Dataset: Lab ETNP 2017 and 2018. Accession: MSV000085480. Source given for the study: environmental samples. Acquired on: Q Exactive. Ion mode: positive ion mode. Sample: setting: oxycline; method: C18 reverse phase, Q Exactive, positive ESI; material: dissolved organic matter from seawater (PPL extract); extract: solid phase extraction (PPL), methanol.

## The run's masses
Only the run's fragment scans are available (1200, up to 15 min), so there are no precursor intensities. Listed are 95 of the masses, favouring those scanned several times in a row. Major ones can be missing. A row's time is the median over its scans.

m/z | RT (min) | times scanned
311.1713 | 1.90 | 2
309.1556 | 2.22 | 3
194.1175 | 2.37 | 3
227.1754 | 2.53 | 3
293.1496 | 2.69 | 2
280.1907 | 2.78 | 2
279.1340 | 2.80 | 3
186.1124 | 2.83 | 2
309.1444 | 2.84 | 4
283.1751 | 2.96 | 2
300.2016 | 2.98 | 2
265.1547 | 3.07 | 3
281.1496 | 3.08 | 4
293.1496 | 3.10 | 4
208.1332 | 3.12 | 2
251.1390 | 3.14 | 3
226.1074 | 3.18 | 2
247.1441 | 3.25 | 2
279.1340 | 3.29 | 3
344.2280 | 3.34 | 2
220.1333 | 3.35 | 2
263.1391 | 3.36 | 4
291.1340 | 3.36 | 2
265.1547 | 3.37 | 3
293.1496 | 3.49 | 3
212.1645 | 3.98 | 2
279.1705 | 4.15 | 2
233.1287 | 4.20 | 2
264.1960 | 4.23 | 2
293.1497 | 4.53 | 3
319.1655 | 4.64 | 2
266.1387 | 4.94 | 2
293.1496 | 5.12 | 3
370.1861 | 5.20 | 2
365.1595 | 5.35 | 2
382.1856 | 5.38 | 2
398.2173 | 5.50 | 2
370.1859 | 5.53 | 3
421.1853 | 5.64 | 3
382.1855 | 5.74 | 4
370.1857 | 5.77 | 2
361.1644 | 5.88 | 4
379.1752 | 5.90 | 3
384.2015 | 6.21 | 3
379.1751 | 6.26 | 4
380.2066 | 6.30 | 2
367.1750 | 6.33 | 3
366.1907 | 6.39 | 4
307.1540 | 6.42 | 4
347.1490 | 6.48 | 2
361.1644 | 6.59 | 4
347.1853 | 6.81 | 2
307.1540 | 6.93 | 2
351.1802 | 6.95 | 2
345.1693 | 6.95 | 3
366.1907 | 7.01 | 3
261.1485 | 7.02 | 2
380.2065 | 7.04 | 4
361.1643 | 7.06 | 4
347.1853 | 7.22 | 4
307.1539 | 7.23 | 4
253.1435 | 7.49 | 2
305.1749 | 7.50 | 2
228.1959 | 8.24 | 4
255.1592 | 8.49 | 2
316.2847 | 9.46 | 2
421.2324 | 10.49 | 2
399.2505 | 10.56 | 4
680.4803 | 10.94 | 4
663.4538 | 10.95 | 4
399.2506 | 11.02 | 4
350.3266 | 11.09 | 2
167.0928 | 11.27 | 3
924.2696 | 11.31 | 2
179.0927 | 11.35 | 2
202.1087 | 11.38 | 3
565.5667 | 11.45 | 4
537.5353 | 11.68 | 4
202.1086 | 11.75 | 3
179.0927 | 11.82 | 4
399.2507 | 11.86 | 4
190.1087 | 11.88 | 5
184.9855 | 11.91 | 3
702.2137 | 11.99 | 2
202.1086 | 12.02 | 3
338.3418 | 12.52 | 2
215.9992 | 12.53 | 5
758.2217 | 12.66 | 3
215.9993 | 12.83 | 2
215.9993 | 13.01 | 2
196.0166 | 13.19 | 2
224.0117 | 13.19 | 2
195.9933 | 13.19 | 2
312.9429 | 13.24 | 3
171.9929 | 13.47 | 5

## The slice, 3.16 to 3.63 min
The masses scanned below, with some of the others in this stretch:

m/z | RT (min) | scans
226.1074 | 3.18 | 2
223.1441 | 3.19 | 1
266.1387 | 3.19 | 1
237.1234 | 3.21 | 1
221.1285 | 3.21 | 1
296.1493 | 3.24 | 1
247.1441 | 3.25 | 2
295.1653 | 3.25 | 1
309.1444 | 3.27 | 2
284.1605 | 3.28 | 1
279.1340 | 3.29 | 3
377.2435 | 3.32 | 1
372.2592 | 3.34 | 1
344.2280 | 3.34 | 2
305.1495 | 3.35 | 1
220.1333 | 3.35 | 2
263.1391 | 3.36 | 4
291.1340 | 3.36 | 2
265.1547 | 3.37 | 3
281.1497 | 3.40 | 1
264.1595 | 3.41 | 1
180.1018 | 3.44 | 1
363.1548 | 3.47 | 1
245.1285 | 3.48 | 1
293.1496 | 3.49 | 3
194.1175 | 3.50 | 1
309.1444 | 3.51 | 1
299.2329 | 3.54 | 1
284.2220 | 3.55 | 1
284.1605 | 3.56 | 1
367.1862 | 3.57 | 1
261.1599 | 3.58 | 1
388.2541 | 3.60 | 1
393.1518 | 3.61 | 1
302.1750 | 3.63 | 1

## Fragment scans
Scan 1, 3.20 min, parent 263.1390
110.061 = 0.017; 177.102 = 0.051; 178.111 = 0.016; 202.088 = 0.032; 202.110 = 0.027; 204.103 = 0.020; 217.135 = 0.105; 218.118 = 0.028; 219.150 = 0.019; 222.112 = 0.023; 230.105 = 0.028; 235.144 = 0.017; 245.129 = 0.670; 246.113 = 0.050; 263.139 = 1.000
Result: Composition C14H19N2O3+; not identified further.
Peak assignments: 177.102: C10H13N2O+ (C4H6O2 lost); 218.118: C13H16NO2+ (CH3NO lost); 245.129: C14H17N2O2+ (H2O lost); 246.113: C14H16NO3+ (NH3 lost); 263.139: C14H19N2O3+ precursor

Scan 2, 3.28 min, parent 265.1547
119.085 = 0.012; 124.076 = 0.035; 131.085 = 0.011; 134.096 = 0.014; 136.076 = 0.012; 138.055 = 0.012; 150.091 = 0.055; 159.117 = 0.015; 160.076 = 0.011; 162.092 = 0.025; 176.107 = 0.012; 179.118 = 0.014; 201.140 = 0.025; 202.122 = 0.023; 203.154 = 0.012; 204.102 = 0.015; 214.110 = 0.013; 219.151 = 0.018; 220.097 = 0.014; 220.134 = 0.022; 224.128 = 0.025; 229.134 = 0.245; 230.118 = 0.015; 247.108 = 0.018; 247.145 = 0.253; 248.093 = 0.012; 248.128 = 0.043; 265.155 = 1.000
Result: Composition C14H21N2O3+; not identified further.
Peak assignments: 119.085: C9H11+; 124.076: C7H10NO+; 131.085: C10H11+; 134.096: C9H12N+; 136.076: C8H10NO+; 138.055: C7H8NO2+; 150.091: C9H12NO+; 159.117: C12H15+; 160.076: C10H10NO+; 162.092: C10H12NO+; 176.107: C11H14NO+ (C3H7NO2 lost); 179.118: C10H15N2O+ (C4H6O2 lost); 202.122: C13H16NO+ (CH5NO2 lost); 203.154: C13H19N2+ (CH2O3 lost); 204.102: C12H14NO2+ (C2H7NO lost); 220.097: C12H14NO3+ (C2H7N lost); 220.134: C13H18NO2+ (CH3NO lost); 224.128: C12H18NO3+ (C2H3N lost); 229.134: C14H17N2O+ (2 H2O lost); 230.118: C14H16NO2+ (H2O + NH3 lost); 247.145: C14H19N2O2+ (H2O lost); 248.128: C14H18NO3+ (NH3 lost); 265.155: C14H21N2O3+ precursor

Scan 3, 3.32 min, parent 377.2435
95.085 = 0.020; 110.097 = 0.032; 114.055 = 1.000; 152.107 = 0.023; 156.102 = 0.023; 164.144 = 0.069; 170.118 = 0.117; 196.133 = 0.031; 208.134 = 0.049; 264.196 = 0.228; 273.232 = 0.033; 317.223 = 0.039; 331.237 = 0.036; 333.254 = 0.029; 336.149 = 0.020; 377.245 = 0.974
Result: Composition C21H33N2O4+; not identified further.
Peak assignments: 114.055: C5H8NO2+; 164.144: C11H18N+; 170.118: C9H16NO2+; 208.134: C12H18NO2+; 264.196: C16H26NO2+; 377.245: C21H33N2O4+ precursor

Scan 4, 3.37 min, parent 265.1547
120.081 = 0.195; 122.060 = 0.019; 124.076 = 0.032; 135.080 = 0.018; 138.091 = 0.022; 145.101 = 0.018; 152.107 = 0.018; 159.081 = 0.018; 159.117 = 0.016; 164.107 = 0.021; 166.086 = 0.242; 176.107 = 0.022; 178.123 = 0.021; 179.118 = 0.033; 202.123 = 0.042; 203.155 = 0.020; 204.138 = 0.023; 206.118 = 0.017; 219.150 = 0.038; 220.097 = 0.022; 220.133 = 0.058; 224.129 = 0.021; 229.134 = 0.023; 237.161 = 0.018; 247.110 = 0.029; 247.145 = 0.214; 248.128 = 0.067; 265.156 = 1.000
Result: Likely formula C14H20N2O3 ([M+H]+, ion C14H21N2O3+).
Peak assignments: 120.081: C8H10N+; 122.060: C7H8NO+; 124.076: C7H10NO+; 135.080: C9H11O+; 138.091: C8H12NO+; 145.101: C11H13+; 152.107: C9H14NO+; 159.081: C11H11O+; 159.117: C12H15+; 164.107: C10H14NO+; 166.086: C9H12NO2+ (C5H9NO lost); 176.107: C11H14NO+ (C3H7NO2 lost); 178.123: C11H16NO+ (C3H5NO2 lost); 179.118: C10H15N2O+ (C4H6O2 lost); 202.123: C13H16NO+ (CH5NO2 lost); 203.155: C13H19N2+ (CH2O3 lost); 204.138: C13H18NO+ (CH3NO2 lost); 206.118: C12H16NO2+ (C2H5NO lost); 220.097: C12H14NO3+ (C2H7N lost); 220.133: C13H18NO2+ (CH3NO lost); 224.129: C12H18NO3+ (C2H3N lost); 229.134: C14H17N2O+ (2 H2O lost); 237.161: C13H21N2O2+ (CO lost); 247.145: C14H19N2O2+ (H2O lost); 248.128: C14H18NO3+ (NH3 lost); 265.156: C14H21N2O3+ precursor

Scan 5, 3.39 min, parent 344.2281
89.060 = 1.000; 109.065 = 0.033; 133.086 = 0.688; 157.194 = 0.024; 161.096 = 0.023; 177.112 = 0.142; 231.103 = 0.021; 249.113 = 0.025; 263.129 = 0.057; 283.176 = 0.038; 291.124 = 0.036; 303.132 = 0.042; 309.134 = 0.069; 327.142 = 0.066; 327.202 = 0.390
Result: Best structure, with high confidence: heptaethylene glycol, OCCOCCOCCOCCOCCOCCOCCO (C14H30O8, [M+NH4]+). Class: Organooxygen compounds.
Candidates for C14H30O8 [M+NH4]+, with the chance of each: heptaethylene glycol, OCCOCCOCCOCCOCCOCCOCCO, p=0.94; none of these, p=0.06
Peak assignments: 89.060: C4H9O2+ (*CCOCCO); 133.086: C6H13O3+ (*CCOCCOCCO); 177.112: C8H17O4+ (*CCOCCOCCOCCO); 327.202: C14H31O8+ (NH3 lost)

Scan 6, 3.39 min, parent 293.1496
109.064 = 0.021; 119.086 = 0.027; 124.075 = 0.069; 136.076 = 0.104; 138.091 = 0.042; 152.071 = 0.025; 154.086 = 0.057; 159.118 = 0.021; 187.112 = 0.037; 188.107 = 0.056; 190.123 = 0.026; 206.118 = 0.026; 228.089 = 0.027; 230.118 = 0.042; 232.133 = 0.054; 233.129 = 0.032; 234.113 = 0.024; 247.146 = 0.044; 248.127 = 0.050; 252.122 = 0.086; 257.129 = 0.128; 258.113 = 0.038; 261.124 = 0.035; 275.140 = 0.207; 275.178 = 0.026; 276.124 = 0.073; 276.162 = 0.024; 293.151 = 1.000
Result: Composition C15H21N2O4+; not identified further.
Peak assignments: 109.064: C7H9O+; 119.086: C9H11+; 124.075: C7H10NO+; 136.076: C8H10NO+; 138.091: C8H12NO+; 152.071: C8H10NO2+; 154.086: C8H12NO2+; 159.118: C12H15+; 187.112: C13H15O+; 188.107: C12H14NO+; 190.123: C12H16NO+; 206.118: C12H16NO2+ (C3H5NO2 lost); 228.089: C13H12N2O2+•; 230.118: C14H16NO2+ (CH5NO2 lost); 232.133: C14H18NO2+ (CH3NO2 lost); 233.129: C13H17N2O2+ (C2H4O2 lost); 234.113: C13H16NO3+ (C2H5NO lost); 248.127: C14H18NO3+ (CH3NO lost); 257.129: C15H17N2O2+ (2 H2O lost); 258.113: C15H16NO3+ (H2O + NH3 lost); 261.124: C14H17N2O3+ (CH4O lost); 275.140: C15H19N2O3+ (H2O lost); 293.151: C15H21N2O4+ precursor

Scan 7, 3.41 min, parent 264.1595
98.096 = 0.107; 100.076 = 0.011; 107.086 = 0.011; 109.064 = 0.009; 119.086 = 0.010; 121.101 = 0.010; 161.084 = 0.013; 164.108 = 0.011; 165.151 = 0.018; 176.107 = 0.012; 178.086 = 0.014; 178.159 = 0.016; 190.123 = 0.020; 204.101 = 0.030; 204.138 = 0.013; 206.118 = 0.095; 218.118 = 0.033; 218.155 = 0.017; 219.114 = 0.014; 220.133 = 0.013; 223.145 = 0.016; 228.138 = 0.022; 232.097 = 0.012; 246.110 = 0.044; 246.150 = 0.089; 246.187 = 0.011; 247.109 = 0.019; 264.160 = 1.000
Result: Likely formula C15H21NO3 ([M+H]+, ion C15H22NO3+).
Peak assignments: 98.096: C6H12N+; 100.076: C5H10NO+; 107.086: C8H11+; 109.064: C7H9O+; 119.086: C9H11+; 121.101: C9H13+; 161.084: C10H11NO+•; 164.108: C10H14NO+; 176.107: C11H14NO+ (C4H8O2 lost); 178.086: C10H12NO2+ (C5H10O lost); 178.159: C12H20N+ (C3H2O3 lost); 190.123: C12H16NO+ (C3H6O2 lost); 204.101: C12H14NO2+ (C3H8O lost); 204.138: C13H18NO+ (C2H4O2 lost); 206.118: C12H16NO2+ (C3H6O lost); 218.118: C13H16NO2+ (C2H6O lost); 218.155: C14H20NO+ (CH2O2 lost); 220.133: C13H18NO2+ (C2H4O lost); 228.138: C15H18NO+ (2 H2O lost); 264.160: C15H22NO3+ precursor

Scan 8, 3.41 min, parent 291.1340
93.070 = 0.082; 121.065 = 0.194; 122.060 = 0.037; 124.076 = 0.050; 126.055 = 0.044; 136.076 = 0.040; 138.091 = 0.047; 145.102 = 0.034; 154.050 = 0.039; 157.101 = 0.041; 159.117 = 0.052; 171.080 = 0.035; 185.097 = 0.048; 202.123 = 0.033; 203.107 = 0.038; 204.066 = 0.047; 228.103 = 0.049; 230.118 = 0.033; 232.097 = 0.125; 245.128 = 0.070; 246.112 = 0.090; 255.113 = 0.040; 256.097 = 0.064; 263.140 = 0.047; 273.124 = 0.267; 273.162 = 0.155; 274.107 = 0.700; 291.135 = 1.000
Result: Composition C15H19N2O4+; not identified further.
Peak assignments: 93.070: C7H9+; 121.065: C8H9O+; 122.060: C7H8NO+; 124.076: C7H10NO+; 126.055: C6H8NO2+; 136.076: C8H10NO+; 138.091: C8H12NO+; 145.102: C11H13+; 154.050: C7H8NO3+; 157.101: C12H13+; 159.117: C12H15+; 171.080: C12H11O+; 185.097: C13H13O+; 202.123: C13H16NO+ (C2H3NO3 lost); 203.107: C13H15O2+ (C2H4N2O2 lost); 204.066: C11H10NO3+ (C4H9NO lost); 228.103: C14H14NO2+ (CH5NO2 lost); 230.118: C14H16NO2+ (CH3NO2 lost); 232.097: C13H14NO3+ (C2H5NO lost); 245.128: C14H17N2O2+ (CH2O2 lost); 246.112: C14H16NO3+ (CH3NO lost); 255.113: C15H15N2O2+ (2 H2O lost); 256.097: C15H14NO3+ (H2O + NH3 lost); 263.140: C14H19N2O3+ (CO lost); 273.124: C15H17N2O3+ (H2O lost); 274.107: C15H16NO4+ (NH3 lost); 291.135: C15H19N2O4+ precursor

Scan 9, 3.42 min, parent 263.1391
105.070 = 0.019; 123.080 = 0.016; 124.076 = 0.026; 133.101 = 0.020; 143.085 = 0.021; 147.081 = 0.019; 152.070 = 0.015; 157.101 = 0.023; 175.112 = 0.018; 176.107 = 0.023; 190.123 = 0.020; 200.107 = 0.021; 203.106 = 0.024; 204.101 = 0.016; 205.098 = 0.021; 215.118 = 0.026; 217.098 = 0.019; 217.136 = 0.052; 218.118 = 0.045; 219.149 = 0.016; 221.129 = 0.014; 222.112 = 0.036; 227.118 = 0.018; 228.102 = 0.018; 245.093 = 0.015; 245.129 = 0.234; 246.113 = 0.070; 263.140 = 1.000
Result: Composition C14H19N2O3+; not identified further.
Peak assignments: 105.070: C8H9+; 123.080: C8H11O+; 124.076: C7H10NO+; 133.101: C10H13+; 143.085: C11H11+; 147.081: C10H11O+; 152.070: C8H10NO2+; 157.101: C12H13+; 175.112: C12H15O+ (C2H4N2O2 lost); 176.107: C11H14NO+ (C3H5NO2 lost); 190.123: C12H16NO+ (C2H3NO2 lost); 200.107: C13H14NO+ (CH5NO2 lost); 203.106: C13H15O2+ (CH4N2O lost); 204.101: C12H14NO2+ (C2H5NO lost); 205.098: C11H13N2O2+ (C3H6O lost); 215.118: C13H15N2O+ (CH4O2 lost); 218.118: C13H16NO2+ (CH3NO lost); 219.149: C13H19N2O+ (CO2 lost); 221.129: C12H17N2O2+ (C2H2O lost); 222.112: C12H16NO3+ (C2H3N lost); 227.118: C14H15N2O+ (2 H2O lost); 228.102: C14H14NO2+ (H2O + NH3 lost); 245.129: C14H17N2O2+ (H2O lost); 246.113: C14H16NO3+ (NH3 lost); 263.140: C14H19N2O3+ precursor

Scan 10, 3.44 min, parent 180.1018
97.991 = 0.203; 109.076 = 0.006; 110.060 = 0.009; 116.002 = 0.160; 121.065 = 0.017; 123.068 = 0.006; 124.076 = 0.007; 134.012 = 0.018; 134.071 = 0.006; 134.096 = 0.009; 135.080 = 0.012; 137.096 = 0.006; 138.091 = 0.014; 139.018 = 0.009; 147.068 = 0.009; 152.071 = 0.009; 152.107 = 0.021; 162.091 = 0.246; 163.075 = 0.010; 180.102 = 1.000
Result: Best ion formula, uncertain: C10H14NO2+.

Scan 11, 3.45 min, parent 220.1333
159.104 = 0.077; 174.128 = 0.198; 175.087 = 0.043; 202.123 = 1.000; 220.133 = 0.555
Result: Likely formula C13H17NO2 ([M+H]+, ion C13H18NO2+).
Peak assignments: 174.128: C12H16N+ (CH2O2 lost); 202.123: C13H16NO+ (H2O lost); 220.133: C13H18NO2+ precursor

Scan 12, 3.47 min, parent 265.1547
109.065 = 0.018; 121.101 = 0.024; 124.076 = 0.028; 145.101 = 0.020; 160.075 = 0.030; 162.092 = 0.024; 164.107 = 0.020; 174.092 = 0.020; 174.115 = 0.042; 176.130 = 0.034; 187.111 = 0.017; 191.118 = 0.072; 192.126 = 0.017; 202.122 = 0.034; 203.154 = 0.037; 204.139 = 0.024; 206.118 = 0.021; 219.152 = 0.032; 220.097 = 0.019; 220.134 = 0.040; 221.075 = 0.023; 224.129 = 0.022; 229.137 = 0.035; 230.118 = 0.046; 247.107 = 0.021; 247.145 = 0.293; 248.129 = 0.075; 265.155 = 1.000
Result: Composition C14H21N2O3+; not identified further.
Peak assignments: 109.065: C7H9O+; 121.101: C9H13+; 124.076: C7H10NO+; 145.101: C11H13+; 160.075: C10H10NO+; 162.092: C10H12NO+; 164.107: C10H14NO+; 174.092: C11H12NO+ (C3H9NO2 lost); 174.115: C11H14N2+•; 176.130: C11H16N2+•; 187.111: C13H15O+ (CH6N2O2 lost); 191.118: C11H15N2O+ (C3H6O2 lost); 202.122: C13H16NO+ (CH5NO2 lost); 203.154: C13H19N2+ (CH2O3 lost); 204.139: C13H18NO+ (CH3NO2 lost); 206.118: C12H16NO2+ (C2H5NO lost); 220.097: C12H14NO3+ (C2H7N lost); 220.134: C13H18NO2+ (CH3NO lost); 230.118: C14H16NO2+ (H2O + NH3 lost); 247.145: C14H19N2O2+ (H2O lost); 248.129: C14H18NO3+ (NH3 lost); 265.155: C14H21N2O3+ precursor

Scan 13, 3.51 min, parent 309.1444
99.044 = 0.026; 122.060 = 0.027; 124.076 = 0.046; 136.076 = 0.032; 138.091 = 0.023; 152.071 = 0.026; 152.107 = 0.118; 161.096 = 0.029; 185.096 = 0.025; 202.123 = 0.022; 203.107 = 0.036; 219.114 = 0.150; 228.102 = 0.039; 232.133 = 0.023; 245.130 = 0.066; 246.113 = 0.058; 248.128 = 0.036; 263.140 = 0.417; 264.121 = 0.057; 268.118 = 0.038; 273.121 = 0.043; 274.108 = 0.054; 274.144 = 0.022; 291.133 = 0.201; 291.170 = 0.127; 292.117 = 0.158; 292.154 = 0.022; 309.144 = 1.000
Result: Composition C15H21N2O5+; not identified further.
Peak assignments: 99.044: C5H7O2+; 122.060: C7H8NO+; 124.076: C7H10NO+; 136.076: C8H10NO+; 138.091: C8H12NO+; 152.071: C8H10NO2+; 152.107: C9H14NO+; 161.096: C11H13O+; 185.096: C13H13O+; 202.123: C13H16NO+; 203.107: C13H15O2+; 219.114: C12H15N2O2+ (C3H6O3 lost); 228.102: C14H14NO2+; 232.133: C14H18NO2+ (CH3NO3 lost); 246.113: C14H16NO3+ (CH5NO2 lost); 248.128: C14H18NO3+ (CH3NO2 lost); 263.140: C14H19N2O3+ (CH2O2 lost); 268.118: C13H18NO5+ (C2H3N lost); 274.108: C15H16NO4+ (H2O + NH3 lost); 291.133: C15H19N2O4+ (H2O lost); 292.117: C15H18NO5+ (NH3 lost); 309.144: C15H21N2O5+ precursor

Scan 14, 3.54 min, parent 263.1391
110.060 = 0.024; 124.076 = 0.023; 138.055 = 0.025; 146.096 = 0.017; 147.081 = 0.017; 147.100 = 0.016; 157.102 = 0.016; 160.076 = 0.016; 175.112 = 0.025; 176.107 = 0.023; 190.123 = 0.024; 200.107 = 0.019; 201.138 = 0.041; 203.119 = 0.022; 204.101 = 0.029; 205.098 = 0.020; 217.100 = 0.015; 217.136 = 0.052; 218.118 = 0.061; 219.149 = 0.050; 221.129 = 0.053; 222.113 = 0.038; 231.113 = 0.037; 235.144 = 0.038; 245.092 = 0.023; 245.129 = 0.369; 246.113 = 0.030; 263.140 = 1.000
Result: Composition C14H19N2O3+; not identified further.
Peak assignments: 110.060: C6H8NO+; 124.076: C7H10NO+; 138.055: C7H8NO2+; 146.096: C10H12N+; 147.081: C10H11O+; 157.102: C12H13+; 160.076: C10H10NO+; 175.112: C12H15O+ (C2H4N2O2 lost); 176.107: C11H14NO+ (C3H5NO2 lost); 190.123: C12H16NO+ (C2H3NO2 lost); 200.107: C13H14NO+ (CH5NO2 lost); 201.138: C13H17N2+ (CH2O3 lost); 204.101: C12H14NO2+ (C2H5NO lost); 205.098: C11H13N2O2+ (C3H6O lost); 218.118: C13H16NO2+ (CH3NO lost); 219.149: C13H19N2O+ (CO2 lost); 221.129: C12H17N2O2+ (C2H2O lost); 222.113: C12H16NO3+ (C2H3N lost); 231.113: C13H15N2O2+ (CH4O lost); 235.144: C13H19N2O2+ (CO lost); 245.129: C14H17N2O2+ (H2O lost); 246.113: C14H16NO3+ (NH3 lost); 263.140: C14H19N2O3+ precursor

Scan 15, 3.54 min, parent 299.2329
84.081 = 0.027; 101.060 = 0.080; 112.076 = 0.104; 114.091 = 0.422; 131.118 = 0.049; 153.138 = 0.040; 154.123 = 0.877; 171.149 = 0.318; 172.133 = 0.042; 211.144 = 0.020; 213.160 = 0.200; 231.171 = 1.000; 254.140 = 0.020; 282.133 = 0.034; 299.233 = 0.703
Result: Likely formula C16H30N2O3 ([M+H]+, ion C16H31N2O3+).
Peak assignments: 101.060: C5H9O2+; 112.076: C6H10NO+; 114.091: C6H12NO+; 131.118: C6H15N2O+; 153.138: C9H17N2+; 154.123: C9H16NO+; 171.149: C9H19N2O+; 172.133: C9H18NO2+; 213.160: C11H21N2O2+ (C5H10O lost); 231.171: C11H23N2O3+ (C5H8 lost); 299.233: C16H31N2O3+ precursor

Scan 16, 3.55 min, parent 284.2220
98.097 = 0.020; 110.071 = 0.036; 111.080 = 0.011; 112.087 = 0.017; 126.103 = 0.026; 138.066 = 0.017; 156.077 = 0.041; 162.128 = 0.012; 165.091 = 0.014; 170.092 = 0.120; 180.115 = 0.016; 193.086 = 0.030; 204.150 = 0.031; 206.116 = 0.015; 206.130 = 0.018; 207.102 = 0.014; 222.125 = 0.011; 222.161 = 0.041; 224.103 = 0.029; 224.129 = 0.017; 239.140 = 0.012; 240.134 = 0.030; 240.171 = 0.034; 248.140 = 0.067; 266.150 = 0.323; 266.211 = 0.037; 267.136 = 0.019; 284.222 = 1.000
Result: Composition C16H30NO3+; not identified further. This scan alone may not settle the call.

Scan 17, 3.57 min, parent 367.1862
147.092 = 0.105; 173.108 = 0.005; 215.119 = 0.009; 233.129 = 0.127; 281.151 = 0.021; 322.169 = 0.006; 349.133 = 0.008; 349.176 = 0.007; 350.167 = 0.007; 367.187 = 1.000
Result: Best ion formula, uncertain: C18H27N2O6+. This ion alone may not settle the call.
Peak assignments: 147.092: C9H11N2+; 173.108: C11H13N2+; 233.129: C13H17N2O2+; 281.151: C14H21N2O4+ (C4H6O2 lost); 349.176: C18H25N2O5+ (H2O lost); 367.187: C18H27N2O6+ precursor

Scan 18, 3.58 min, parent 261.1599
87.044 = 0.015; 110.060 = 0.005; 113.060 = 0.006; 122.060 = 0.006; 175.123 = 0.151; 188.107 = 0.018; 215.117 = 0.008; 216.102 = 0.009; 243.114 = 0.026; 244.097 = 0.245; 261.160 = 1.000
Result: Likely formula C15H20N2O2 ([M+H]+, ion C15H21N2O2+).

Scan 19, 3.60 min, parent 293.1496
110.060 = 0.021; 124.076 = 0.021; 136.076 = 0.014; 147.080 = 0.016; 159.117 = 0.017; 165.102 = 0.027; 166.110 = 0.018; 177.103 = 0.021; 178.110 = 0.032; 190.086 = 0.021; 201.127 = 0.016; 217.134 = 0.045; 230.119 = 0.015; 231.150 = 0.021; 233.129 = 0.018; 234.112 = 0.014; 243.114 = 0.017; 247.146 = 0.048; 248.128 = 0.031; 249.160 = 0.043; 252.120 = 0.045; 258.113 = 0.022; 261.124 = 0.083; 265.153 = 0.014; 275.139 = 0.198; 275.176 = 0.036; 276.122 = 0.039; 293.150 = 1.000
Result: Likely formula C15H20N2O4 ([M+H]+, ion C15H21N2O4+).
Candidates for C15H20N2O4 [M+H]+, with the chance of each: Epiderstatin, CC1CC(C)C(O)=NC1=CC(=O)CC1CC(=O)N=C(O)C1, p=0.39; Bripiodionen, CC(C)C1OC(=C2C(=O)C(CC(N)=O)N=C2O)C=CC1C, p=0.20; CC1CC(C)C(O)=C(C(=N)CC2CC(=O)NC(=O)C2)C1=O, p=0.04; none of these, p=0.37
Peak assignments: 110.060: C6H8NO+; 124.076: C7H10NO+; 136.076: C8H10NO+; 147.080: C10H11O+; 159.117: C12H15+; 165.102: C9H13N2O+; 177.103: C10H13N2O+; 178.110: C10H14N2O+•; 190.086: C11H12NO2+; 201.127: C14H17O+ (CH4N2O3 lost); 217.134: C13H17N2O+ (C2H4O3 lost); 231.150: C14H19N2O+ (CH2O3 lost); 233.129: C13H17N2O2+ (C2H4O2 lost); 234.112: C13H16NO3+ (C2H5NO lost); 248.128: C14H18NO3+ (CH3NO lost); 249.160: C14H21N2O2+ (CO2 lost); 258.113: C15H16NO3+ (H2O + NH3 lost); 261.124: C14H17N2O3+ (CH4O lost); 275.139: C15H19N2O3+ (H2O lost); 293.150: C15H21N2O4+ precursor

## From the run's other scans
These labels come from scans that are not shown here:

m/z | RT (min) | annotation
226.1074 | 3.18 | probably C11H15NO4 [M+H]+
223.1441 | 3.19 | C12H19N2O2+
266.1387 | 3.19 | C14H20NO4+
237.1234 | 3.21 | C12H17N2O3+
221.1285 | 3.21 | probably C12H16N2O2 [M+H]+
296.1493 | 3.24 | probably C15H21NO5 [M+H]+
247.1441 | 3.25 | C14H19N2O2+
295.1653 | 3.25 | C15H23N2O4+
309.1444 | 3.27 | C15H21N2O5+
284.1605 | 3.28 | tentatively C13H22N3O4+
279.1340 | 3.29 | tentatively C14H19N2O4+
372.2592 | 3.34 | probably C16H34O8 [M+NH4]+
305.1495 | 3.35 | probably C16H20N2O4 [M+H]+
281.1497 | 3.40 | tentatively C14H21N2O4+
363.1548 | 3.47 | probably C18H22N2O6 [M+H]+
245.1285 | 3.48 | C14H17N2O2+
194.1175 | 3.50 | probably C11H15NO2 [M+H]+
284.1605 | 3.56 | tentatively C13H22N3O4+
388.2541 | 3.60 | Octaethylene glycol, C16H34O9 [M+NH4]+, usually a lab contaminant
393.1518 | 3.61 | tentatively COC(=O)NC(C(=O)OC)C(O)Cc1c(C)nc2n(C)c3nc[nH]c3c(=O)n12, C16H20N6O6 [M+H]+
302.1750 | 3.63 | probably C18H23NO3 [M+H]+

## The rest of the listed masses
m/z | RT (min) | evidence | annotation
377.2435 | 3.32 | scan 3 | C21H33N2O4+
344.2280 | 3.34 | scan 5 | heptaethylene glycol, C14H30O8 [M+NH4]+, usually a lab contaminant
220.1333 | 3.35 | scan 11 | probably C13H17NO2 [M+H]+
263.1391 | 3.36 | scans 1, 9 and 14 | C14H19N2O3+
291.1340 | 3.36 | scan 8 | C15H19N2O4+
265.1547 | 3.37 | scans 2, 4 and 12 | probably C14H20N2O3 [M+H]+
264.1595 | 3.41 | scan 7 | probably C15H21NO3 [M+H]+
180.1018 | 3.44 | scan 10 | tentatively C10H14NO2+
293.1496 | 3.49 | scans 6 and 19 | probably C15H20N2O4 [M+H]+
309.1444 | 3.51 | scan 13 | C15H21N2O5+
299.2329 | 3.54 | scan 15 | probably C16H30N2O3 [M+H]+
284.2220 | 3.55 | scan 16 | probably C16H30NO3+
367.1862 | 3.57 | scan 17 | tentatively C18H27N2O6+
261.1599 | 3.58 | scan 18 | probably C15H20N2O2 [M+H]+